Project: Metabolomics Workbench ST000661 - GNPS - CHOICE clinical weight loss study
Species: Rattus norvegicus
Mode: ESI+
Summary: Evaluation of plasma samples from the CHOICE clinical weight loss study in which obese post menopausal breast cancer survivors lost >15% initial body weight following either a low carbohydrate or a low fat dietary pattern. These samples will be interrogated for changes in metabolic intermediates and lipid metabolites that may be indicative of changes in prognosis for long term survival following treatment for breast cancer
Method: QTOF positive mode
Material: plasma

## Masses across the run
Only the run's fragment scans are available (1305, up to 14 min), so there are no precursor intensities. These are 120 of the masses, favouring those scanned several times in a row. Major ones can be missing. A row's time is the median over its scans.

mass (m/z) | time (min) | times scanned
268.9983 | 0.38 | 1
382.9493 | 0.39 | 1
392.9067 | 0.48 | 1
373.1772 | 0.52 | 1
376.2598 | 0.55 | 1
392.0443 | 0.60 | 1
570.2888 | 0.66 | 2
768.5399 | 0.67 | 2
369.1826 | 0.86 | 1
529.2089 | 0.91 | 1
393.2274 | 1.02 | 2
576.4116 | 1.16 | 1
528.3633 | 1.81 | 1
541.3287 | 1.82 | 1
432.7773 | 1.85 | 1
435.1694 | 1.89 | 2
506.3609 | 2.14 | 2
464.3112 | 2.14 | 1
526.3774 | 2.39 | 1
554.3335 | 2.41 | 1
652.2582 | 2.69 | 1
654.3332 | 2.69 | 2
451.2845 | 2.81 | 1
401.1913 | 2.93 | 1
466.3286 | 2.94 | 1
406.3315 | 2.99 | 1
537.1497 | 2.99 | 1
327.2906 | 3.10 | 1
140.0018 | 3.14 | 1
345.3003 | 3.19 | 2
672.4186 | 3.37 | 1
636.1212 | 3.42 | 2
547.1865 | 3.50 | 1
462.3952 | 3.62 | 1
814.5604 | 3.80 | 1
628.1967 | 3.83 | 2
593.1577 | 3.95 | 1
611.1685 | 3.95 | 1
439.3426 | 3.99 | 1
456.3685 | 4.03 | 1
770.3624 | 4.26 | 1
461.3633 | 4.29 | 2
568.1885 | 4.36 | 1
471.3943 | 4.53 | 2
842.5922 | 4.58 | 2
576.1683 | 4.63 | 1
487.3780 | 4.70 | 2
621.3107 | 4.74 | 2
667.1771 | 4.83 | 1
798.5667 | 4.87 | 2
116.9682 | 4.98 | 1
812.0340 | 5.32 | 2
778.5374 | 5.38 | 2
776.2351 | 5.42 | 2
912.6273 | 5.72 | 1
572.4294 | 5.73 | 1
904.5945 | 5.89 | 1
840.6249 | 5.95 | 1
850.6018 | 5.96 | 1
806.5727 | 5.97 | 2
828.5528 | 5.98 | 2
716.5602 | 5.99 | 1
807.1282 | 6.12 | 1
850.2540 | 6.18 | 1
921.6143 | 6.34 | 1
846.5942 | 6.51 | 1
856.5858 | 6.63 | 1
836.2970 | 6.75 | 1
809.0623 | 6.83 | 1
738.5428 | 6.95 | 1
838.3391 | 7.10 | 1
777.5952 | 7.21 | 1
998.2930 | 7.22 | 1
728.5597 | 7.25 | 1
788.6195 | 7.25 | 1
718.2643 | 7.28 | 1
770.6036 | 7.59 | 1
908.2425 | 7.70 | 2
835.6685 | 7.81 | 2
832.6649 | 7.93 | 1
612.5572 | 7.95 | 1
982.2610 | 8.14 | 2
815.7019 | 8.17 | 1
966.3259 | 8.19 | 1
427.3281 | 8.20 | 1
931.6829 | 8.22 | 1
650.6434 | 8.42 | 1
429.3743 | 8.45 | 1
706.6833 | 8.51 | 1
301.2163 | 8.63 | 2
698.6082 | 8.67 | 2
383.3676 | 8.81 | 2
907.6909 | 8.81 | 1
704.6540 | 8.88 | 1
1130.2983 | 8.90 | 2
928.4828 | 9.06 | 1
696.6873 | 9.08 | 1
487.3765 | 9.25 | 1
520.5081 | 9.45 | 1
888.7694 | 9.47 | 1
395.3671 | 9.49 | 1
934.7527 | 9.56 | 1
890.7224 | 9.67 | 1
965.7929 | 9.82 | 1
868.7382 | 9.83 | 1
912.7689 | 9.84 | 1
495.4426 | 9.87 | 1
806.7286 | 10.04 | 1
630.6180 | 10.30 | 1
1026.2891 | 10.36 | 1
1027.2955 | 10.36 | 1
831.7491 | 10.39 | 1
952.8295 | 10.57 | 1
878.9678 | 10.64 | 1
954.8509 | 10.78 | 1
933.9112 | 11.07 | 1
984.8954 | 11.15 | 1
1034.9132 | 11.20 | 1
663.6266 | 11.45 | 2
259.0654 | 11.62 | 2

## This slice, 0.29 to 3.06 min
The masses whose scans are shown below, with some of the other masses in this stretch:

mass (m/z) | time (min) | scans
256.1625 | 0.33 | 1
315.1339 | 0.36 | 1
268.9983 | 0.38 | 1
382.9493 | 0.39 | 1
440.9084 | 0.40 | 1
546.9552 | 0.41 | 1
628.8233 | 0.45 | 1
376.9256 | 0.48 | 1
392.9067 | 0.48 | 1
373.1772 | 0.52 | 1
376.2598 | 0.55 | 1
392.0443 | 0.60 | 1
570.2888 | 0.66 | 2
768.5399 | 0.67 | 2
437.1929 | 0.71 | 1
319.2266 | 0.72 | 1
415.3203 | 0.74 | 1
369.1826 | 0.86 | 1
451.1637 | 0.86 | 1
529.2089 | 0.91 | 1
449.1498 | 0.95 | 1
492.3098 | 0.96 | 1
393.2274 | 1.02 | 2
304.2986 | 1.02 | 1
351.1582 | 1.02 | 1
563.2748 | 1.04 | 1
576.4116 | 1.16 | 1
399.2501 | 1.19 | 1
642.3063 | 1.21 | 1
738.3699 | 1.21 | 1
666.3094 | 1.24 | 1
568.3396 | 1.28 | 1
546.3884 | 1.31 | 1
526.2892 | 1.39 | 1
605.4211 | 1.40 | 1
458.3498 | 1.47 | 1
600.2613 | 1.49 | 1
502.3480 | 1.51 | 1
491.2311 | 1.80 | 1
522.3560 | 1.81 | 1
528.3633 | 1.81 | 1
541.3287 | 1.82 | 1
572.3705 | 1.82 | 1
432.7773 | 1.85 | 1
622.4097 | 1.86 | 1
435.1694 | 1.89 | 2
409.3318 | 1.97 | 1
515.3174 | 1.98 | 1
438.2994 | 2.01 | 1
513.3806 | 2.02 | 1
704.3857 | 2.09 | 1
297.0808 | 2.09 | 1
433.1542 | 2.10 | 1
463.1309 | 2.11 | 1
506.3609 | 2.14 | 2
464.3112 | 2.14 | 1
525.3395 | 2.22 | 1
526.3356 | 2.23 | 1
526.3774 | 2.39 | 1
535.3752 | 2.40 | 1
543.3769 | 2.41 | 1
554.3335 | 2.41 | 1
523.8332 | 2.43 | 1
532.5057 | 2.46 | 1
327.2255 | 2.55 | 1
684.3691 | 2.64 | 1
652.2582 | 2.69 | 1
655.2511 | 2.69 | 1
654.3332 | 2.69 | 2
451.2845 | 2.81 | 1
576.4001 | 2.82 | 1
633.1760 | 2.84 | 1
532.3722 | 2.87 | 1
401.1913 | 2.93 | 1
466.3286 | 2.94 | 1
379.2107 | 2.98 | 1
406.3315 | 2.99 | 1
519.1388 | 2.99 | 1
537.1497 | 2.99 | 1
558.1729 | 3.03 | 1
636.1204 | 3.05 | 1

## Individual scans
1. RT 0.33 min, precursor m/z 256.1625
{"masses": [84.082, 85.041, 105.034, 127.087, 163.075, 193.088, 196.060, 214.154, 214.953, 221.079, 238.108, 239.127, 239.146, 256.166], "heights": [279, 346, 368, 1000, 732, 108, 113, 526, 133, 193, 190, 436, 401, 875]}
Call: Unknown.

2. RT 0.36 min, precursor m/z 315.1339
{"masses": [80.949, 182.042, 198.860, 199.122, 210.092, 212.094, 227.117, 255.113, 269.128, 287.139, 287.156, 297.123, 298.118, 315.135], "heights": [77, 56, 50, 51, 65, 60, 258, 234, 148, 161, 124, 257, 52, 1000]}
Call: Composition C17H19N2O4+; not identified further. Estimated probability 1.00.
Peak formulas, by exact mass:
m/z 199.122 C13H15N2+
m/z 210.092 C14H12NO+
m/z 212.094 C13H12N2O+•
m/z 227.117 C14H15N2O+ loss of C3H4O3
m/z 255.113 C15H15N2O2+ loss of C2H4O2
m/z 269.128 C16H17N2O2+ loss of CH2O2
m/z 287.139 C16H19N2O3+ loss of CO
m/z 297.123 C17H17N2O3+ loss of H2O
m/z 315.135 precursor

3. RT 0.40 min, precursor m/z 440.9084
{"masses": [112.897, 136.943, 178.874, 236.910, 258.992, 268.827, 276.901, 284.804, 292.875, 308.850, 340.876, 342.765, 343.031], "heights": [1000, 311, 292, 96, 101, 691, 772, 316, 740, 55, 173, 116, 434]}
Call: Reads as inorganic or metal-containing ion. Estimated probability 0.80.

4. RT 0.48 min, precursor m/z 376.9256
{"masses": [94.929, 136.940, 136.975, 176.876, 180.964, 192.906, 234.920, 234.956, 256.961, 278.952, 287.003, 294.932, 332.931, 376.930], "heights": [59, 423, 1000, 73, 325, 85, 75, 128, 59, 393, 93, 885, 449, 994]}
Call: Reads as inorganic or metal-containing ion. Estimated probability 0.80.

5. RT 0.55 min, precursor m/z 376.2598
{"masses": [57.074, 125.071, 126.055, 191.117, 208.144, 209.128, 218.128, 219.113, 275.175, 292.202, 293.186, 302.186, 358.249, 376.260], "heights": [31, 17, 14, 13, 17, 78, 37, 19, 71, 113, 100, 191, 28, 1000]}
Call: Composition C21H34N3O3+; not identified further. Estimated probability 0.94.
Peak formulas, by exact mass:
m/z 125.071 C6H9N2O+
m/z 126.055 C6H8NO2+
m/z 191.117 C11H15N2O+
m/z 208.144 C11H18N3O+
m/z 209.128 C11H17N2O2+
m/z 218.128 C12H16N3O+
m/z 219.113 C12H15N2O2+
m/z 275.175 C16H23N2O2+
m/z 292.202 C16H26N3O2+ loss of C5H8O
m/z 293.186 C16H25N2O3+ loss of C5H9N
m/z 302.186 C17H24N3O2+ loss of C4H10O
m/z 358.249 C21H32N3O2+ loss of H2O
m/z 376.260 precursor

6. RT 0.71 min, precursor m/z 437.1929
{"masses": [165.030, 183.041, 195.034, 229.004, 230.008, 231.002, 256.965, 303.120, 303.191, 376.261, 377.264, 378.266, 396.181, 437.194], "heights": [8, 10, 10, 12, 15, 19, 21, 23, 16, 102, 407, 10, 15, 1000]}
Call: Ion formula probably C24H30NaO6+.

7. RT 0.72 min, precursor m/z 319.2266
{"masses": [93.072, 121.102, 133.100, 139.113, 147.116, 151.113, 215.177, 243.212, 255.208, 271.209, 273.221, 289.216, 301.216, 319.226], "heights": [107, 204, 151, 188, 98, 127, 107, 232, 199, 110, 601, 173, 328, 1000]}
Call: Likely formula C20H30O3 ([M+H]+, ion C20H31O3+). Estimated probability 0.84.
Candidates, with the chance of each:
Steviol, C=C1CC23CCC4C(C)(C(=O)O)CCCC4(C)C2CCC1(O)C3 as [M+H]+ (20%)
Isosteviol, CC12CCC3C(CCC4C(C)(C(=O)O)CCCC34C)(CC1=O)C2 as [M+H]+ (14%)
C=C1CCC2C(C)(C(=O)O)CCCC2(C)C1CCC(=CCO)CO as [M+H-H2O]+ (13%)
Pterokaurene L3, C=C1CC23CCC4C(C)(C(=O)O)CCCC4(C)C2(O)CCC1C3 as [M+H]+ (3%)
none of these (50%)
Peak formulas, by exact mass:
m/z 121.102 C9H13+
m/z 139.113 C9H15O+
m/z 147.116 C11H15+
m/z 243.212 C18H27+ loss of C2H4O3
m/z 273.221 C19H29O+ loss of CH2O2
m/z 289.216 C19H29O2+ loss of CH2O
m/z 301.216 C20H29O2+ loss of H2O
m/z 319.226 precursor

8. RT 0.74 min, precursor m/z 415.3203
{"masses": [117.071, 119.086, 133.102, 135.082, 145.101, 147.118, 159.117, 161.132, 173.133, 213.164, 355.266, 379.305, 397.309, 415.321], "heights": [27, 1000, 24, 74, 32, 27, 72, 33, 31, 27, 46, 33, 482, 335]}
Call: Composition C27H43O3+; not identified further. Estimated probability 1.00.
Peak formulas, by exact mass:
m/z 119.086 C9H11+
m/z 135.082 C9H11O+
m/z 159.117 C12H15+
m/z 397.309 C27H41O2+ loss of H2O
m/z 415.321 precursor

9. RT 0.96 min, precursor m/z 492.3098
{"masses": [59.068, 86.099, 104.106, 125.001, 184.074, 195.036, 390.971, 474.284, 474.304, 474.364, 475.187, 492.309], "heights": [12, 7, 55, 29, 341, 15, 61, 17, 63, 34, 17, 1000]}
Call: Lipid: LPC 16:2 (C24H46NO7P, [M+H]+).
Peak formulas, by exact mass:
m/z 104.106 C5H14NO+
m/z 125.001 C2H6O4P+
m/z 184.074 C5H15NO4P+
m/z 492.309 precursor

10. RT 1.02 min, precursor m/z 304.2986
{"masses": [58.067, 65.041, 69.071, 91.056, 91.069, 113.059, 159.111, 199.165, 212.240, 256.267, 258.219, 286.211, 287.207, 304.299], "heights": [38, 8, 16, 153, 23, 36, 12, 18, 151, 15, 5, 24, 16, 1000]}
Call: Composition C21H38N+; not identified further. A better scan would help confirm this.

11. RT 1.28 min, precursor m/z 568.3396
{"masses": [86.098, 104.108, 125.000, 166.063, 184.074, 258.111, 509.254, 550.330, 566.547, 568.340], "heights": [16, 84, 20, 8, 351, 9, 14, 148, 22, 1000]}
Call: lysophosphatidylcholine; LPC 22:6; C30H50NO7P; [M+H]+. Double-bond position and branching are not determined.
Peak formulas, by exact mass:
m/z 125.000 C2H6O4P+
m/z 184.074 C5H15NO4P+
m/z 550.330 C30H49NO6P+ loss of H2O
m/z 568.340 precursor

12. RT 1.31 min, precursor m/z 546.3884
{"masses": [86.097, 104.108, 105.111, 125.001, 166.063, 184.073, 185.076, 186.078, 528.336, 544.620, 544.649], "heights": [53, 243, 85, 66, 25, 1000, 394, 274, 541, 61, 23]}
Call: Low-mass fragments fit 104.108 C5H14NO+, 86.097 C5H12N+.

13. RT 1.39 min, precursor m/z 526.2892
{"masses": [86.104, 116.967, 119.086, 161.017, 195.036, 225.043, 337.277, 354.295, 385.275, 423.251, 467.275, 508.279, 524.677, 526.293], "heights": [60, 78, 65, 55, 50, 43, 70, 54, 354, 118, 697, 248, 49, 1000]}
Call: Mass differences fit H2O to 508.279. Low-mass fragments fit 119.086 C9H11+.

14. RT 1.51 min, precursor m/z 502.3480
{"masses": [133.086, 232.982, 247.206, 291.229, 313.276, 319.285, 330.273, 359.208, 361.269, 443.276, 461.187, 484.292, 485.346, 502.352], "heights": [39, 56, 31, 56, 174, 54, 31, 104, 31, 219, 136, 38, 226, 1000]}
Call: Mass differences fit C3H9N to 443.276.

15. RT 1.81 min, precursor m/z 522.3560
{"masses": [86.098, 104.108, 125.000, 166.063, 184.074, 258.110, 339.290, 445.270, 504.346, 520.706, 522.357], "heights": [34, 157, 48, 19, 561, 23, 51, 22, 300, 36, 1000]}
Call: lysophosphatidylcholine; LPC 18:1; C26H52NO7P; [M+H]+.
Peak formulas, by exact mass:
m/z 125.000 C2H6O4P+
m/z 184.074 C5H15NO4P+
m/z 258.110 C8H21NO6P+
m/z 339.290 C21H39O3+
m/z 445.270 C23H42O6P+
m/z 504.346 C26H51NO6P+ loss of H2O
m/z 522.357 precursor

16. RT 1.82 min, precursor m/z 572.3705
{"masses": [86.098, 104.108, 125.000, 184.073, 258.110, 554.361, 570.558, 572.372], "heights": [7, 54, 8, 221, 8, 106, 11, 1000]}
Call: [M+H]+ of LPC 22:4, C30H54NO7P (rule-based lipid annotation).
Peak formulas, by exact mass:
m/z 104.108 C5H14NO+
m/z 184.073 C5H15NO4P+
m/z 554.361 C30H53NO6P+ loss of H2O
m/z 572.372 precursor

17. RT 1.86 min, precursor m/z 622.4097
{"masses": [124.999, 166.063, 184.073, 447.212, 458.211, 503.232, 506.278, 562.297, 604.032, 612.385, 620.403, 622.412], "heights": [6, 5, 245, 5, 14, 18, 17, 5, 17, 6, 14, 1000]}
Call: Likely formula C31H60NO9P ([M+H]+, ion C31H61NO9P+). A better scan would help confirm this. Estimated probability 0.70.
Peak formulas, by exact mass:
m/z 184.073 C5H15NO4P+
m/z 622.412 precursor

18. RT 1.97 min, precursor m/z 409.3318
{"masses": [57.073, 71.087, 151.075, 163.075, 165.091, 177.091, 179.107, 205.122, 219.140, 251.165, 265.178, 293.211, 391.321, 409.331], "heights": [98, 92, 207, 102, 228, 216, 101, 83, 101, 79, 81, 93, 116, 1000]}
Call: Ion formula probably C25H45O4+. Estimated probability 0.57.
Peak formulas, by exact mass:
m/z 151.075 C9H11O2+
m/z 163.075 C10H11O2+
m/z 165.091 C10H13O2+
m/z 177.091 C11H13O2+
m/z 179.107 C11H15O2+
m/z 205.122 C13H17O2+
m/z 251.165 C15H23O3+
m/z 293.211 C18H29O3+
m/z 391.321 C25H43O3+ loss of H2O
m/z 409.331 precursor

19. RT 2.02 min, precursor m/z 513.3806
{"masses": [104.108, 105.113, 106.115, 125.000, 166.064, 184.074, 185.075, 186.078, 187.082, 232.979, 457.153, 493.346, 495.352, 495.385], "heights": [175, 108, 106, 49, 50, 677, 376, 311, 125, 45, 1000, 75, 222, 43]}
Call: Low-mass fragments fit 105.113 C3H13N4+, 104.108 C5H14NO+.

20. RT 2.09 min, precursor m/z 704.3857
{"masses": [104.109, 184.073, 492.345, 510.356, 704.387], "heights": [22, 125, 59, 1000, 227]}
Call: Formula only (level 4): C44H50FN3O4, [M+H]+.
Peak formulas, by exact mass:
m/z 492.345 C32H46NO3+
m/z 704.387 precursor

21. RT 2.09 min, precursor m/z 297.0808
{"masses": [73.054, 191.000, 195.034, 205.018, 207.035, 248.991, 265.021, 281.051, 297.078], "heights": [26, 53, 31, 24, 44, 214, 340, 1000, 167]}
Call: Reads as siloxane background ion. Estimated probability 0.95.

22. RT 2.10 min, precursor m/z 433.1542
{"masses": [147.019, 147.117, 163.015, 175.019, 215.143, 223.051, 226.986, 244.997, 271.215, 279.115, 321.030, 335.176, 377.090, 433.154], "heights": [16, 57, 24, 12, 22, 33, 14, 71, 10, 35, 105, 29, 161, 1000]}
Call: Candidate ion formulas, none certain: C20H25N4O5S+, score 0.22. Mass differences fit C4H8 to 377.090, H3PO4 to 335.176. Low-mass fragments fit 147.117 C11H15+.

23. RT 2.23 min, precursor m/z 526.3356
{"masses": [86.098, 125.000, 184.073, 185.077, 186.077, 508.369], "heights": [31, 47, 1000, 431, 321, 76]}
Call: Ion formula probably C25H53NO6PS+. Estimated probability 0.61.
Peak formulas, by exact mass:
m/z 125.000 C2H6O4P+
m/z 184.073 C5H15NO4P+

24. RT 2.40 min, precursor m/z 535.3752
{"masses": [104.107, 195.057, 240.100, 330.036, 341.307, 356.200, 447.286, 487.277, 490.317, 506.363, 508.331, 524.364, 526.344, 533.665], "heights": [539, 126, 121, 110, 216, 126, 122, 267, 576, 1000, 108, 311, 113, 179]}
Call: Candidate ion formulas, none certain: C30H51N2O6+, score 0.13. Mass differences fit C2H7N to 490.317. Low-mass fragments fit 104.107 C5H14NO+.

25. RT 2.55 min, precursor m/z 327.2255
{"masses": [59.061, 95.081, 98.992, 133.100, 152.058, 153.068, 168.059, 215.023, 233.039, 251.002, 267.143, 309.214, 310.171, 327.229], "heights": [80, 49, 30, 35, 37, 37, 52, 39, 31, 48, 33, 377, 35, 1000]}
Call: Mass differences fit H2O to 309.214. Low-mass fragments fit 59.061 C2H7N2+.

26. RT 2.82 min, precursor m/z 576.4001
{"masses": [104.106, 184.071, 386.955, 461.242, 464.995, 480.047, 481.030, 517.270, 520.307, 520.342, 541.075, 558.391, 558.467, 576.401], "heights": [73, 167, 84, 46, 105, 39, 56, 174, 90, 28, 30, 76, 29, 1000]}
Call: Ion formula probably C30H59NO7P+. A better scan would help confirm this.

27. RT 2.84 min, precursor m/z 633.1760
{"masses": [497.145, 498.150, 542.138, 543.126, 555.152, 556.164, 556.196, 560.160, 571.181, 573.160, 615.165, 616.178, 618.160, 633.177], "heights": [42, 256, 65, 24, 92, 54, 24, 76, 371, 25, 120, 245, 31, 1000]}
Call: C26H32ClF2N4O10+ fits the precursor's mass; [M+H]+ of C26H31ClF2N4O10. Structure not assigned.
Peak formulas, by exact mass:
m/z 556.164 C25H29ClF2N3O7+ loss of CH3NO3
m/z 560.160 C24H29ClF2N3O8+ loss of C2H3NO2
m/z 573.160 C24H28ClF2N4O8+ loss of C2H4O2
m/z 615.165 C26H30ClF2N4O9+ loss of H2O
m/z 616.178 C26H31ClF2N4O9+•
m/z 633.177 precursor

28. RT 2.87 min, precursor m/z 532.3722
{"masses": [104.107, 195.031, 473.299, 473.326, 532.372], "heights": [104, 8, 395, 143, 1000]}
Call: Likely formula C26H56NO6P ([M+Na]+, ion C26H56NNaO6P+). Estimated probability 0.78. Likely class: Glycerophospholipids.
Peak formulas, by exact mass:
m/z 104.107 C5H14NO+
m/z 473.299 C23H47NaO6P+ loss of C3H9N
m/z 532.372 precursor

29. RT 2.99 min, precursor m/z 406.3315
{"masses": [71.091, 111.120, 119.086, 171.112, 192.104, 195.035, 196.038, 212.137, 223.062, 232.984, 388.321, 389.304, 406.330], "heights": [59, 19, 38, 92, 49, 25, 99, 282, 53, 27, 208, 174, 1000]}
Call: Ion formula probably C25H44NO3+.

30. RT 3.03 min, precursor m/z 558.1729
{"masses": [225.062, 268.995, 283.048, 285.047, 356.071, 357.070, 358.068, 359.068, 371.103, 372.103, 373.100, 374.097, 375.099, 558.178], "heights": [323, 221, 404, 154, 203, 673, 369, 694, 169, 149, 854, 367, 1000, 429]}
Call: Candidate ion formulas, none certain: C27H32N3O6S2+, score 0.10.

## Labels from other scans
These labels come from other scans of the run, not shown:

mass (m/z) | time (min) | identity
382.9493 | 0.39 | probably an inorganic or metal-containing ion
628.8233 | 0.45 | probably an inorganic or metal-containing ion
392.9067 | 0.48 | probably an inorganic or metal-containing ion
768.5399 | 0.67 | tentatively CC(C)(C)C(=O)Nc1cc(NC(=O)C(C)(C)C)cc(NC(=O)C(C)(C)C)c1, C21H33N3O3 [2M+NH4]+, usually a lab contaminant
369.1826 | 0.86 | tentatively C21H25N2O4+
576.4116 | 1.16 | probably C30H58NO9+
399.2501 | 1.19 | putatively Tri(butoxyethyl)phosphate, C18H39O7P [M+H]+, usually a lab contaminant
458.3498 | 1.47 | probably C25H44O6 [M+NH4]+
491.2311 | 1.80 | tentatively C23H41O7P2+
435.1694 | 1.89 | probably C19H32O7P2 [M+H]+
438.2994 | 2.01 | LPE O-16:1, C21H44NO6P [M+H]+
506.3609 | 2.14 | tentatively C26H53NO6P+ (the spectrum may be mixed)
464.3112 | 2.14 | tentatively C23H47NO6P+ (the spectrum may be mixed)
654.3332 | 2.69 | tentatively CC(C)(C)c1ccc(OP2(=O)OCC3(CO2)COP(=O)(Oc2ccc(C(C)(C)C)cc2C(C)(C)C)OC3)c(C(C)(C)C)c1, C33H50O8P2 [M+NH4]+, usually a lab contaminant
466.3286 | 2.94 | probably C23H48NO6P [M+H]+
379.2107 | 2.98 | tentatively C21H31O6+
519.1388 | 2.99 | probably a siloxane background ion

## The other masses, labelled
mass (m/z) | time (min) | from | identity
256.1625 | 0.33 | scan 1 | no label
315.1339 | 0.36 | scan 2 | C17H19N2O4+
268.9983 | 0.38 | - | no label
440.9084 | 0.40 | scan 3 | probably an inorganic or metal-containing ion
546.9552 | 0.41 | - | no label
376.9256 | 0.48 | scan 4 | probably an inorganic or metal-containing ion
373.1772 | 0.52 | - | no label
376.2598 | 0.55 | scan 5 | C21H34N3O3+
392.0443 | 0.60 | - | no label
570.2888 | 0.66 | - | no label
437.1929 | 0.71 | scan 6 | tentatively C24H30NaO6+
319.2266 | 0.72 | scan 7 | probably C20H30O3 [M+H]+
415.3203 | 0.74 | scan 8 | C27H43O3+
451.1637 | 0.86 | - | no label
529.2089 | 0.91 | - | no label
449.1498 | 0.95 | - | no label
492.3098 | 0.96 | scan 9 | LPC 16:2, C24H46NO7P [M+H]+
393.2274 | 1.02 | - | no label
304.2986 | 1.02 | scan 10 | probably C21H38N+
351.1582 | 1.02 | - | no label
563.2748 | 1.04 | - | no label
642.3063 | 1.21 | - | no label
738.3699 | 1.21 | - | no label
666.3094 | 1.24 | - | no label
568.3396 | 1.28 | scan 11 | LPC 22:6, C30H50NO7P [M+H]+
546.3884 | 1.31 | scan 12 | no label
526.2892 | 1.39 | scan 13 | no label
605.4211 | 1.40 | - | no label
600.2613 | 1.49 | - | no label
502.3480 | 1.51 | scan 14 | no label
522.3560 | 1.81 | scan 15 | LPC 18:1, C26H52NO7P [M+H]+
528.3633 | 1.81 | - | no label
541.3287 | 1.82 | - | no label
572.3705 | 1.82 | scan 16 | LPC 22:4, C30H54NO7P [M+H]+
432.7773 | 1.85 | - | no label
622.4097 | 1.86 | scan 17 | probably C31H60NO9P [M+H]+
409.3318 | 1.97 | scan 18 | tentatively C25H45O4+
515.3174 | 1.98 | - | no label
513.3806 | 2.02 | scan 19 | no label
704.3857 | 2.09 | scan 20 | probably C44H50FN3O4 [M+H]+
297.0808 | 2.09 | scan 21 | probably a siloxane background ion
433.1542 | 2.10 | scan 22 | no label
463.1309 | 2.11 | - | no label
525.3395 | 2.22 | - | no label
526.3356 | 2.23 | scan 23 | tentatively C25H53NO6PS+
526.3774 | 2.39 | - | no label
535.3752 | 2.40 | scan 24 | no label
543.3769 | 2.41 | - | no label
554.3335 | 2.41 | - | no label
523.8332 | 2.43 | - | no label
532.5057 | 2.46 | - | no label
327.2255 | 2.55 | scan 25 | no label
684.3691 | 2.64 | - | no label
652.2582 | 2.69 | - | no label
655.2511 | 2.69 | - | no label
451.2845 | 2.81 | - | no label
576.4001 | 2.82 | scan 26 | tentatively C30H59NO7P+
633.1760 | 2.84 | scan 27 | probably C26H31ClF2N4O10 [M+H]+
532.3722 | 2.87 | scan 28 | probably C26H56NO6P [M+Na]+
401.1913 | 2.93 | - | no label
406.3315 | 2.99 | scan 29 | tentatively C25H44NO3+
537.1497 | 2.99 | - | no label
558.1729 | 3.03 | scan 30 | no label
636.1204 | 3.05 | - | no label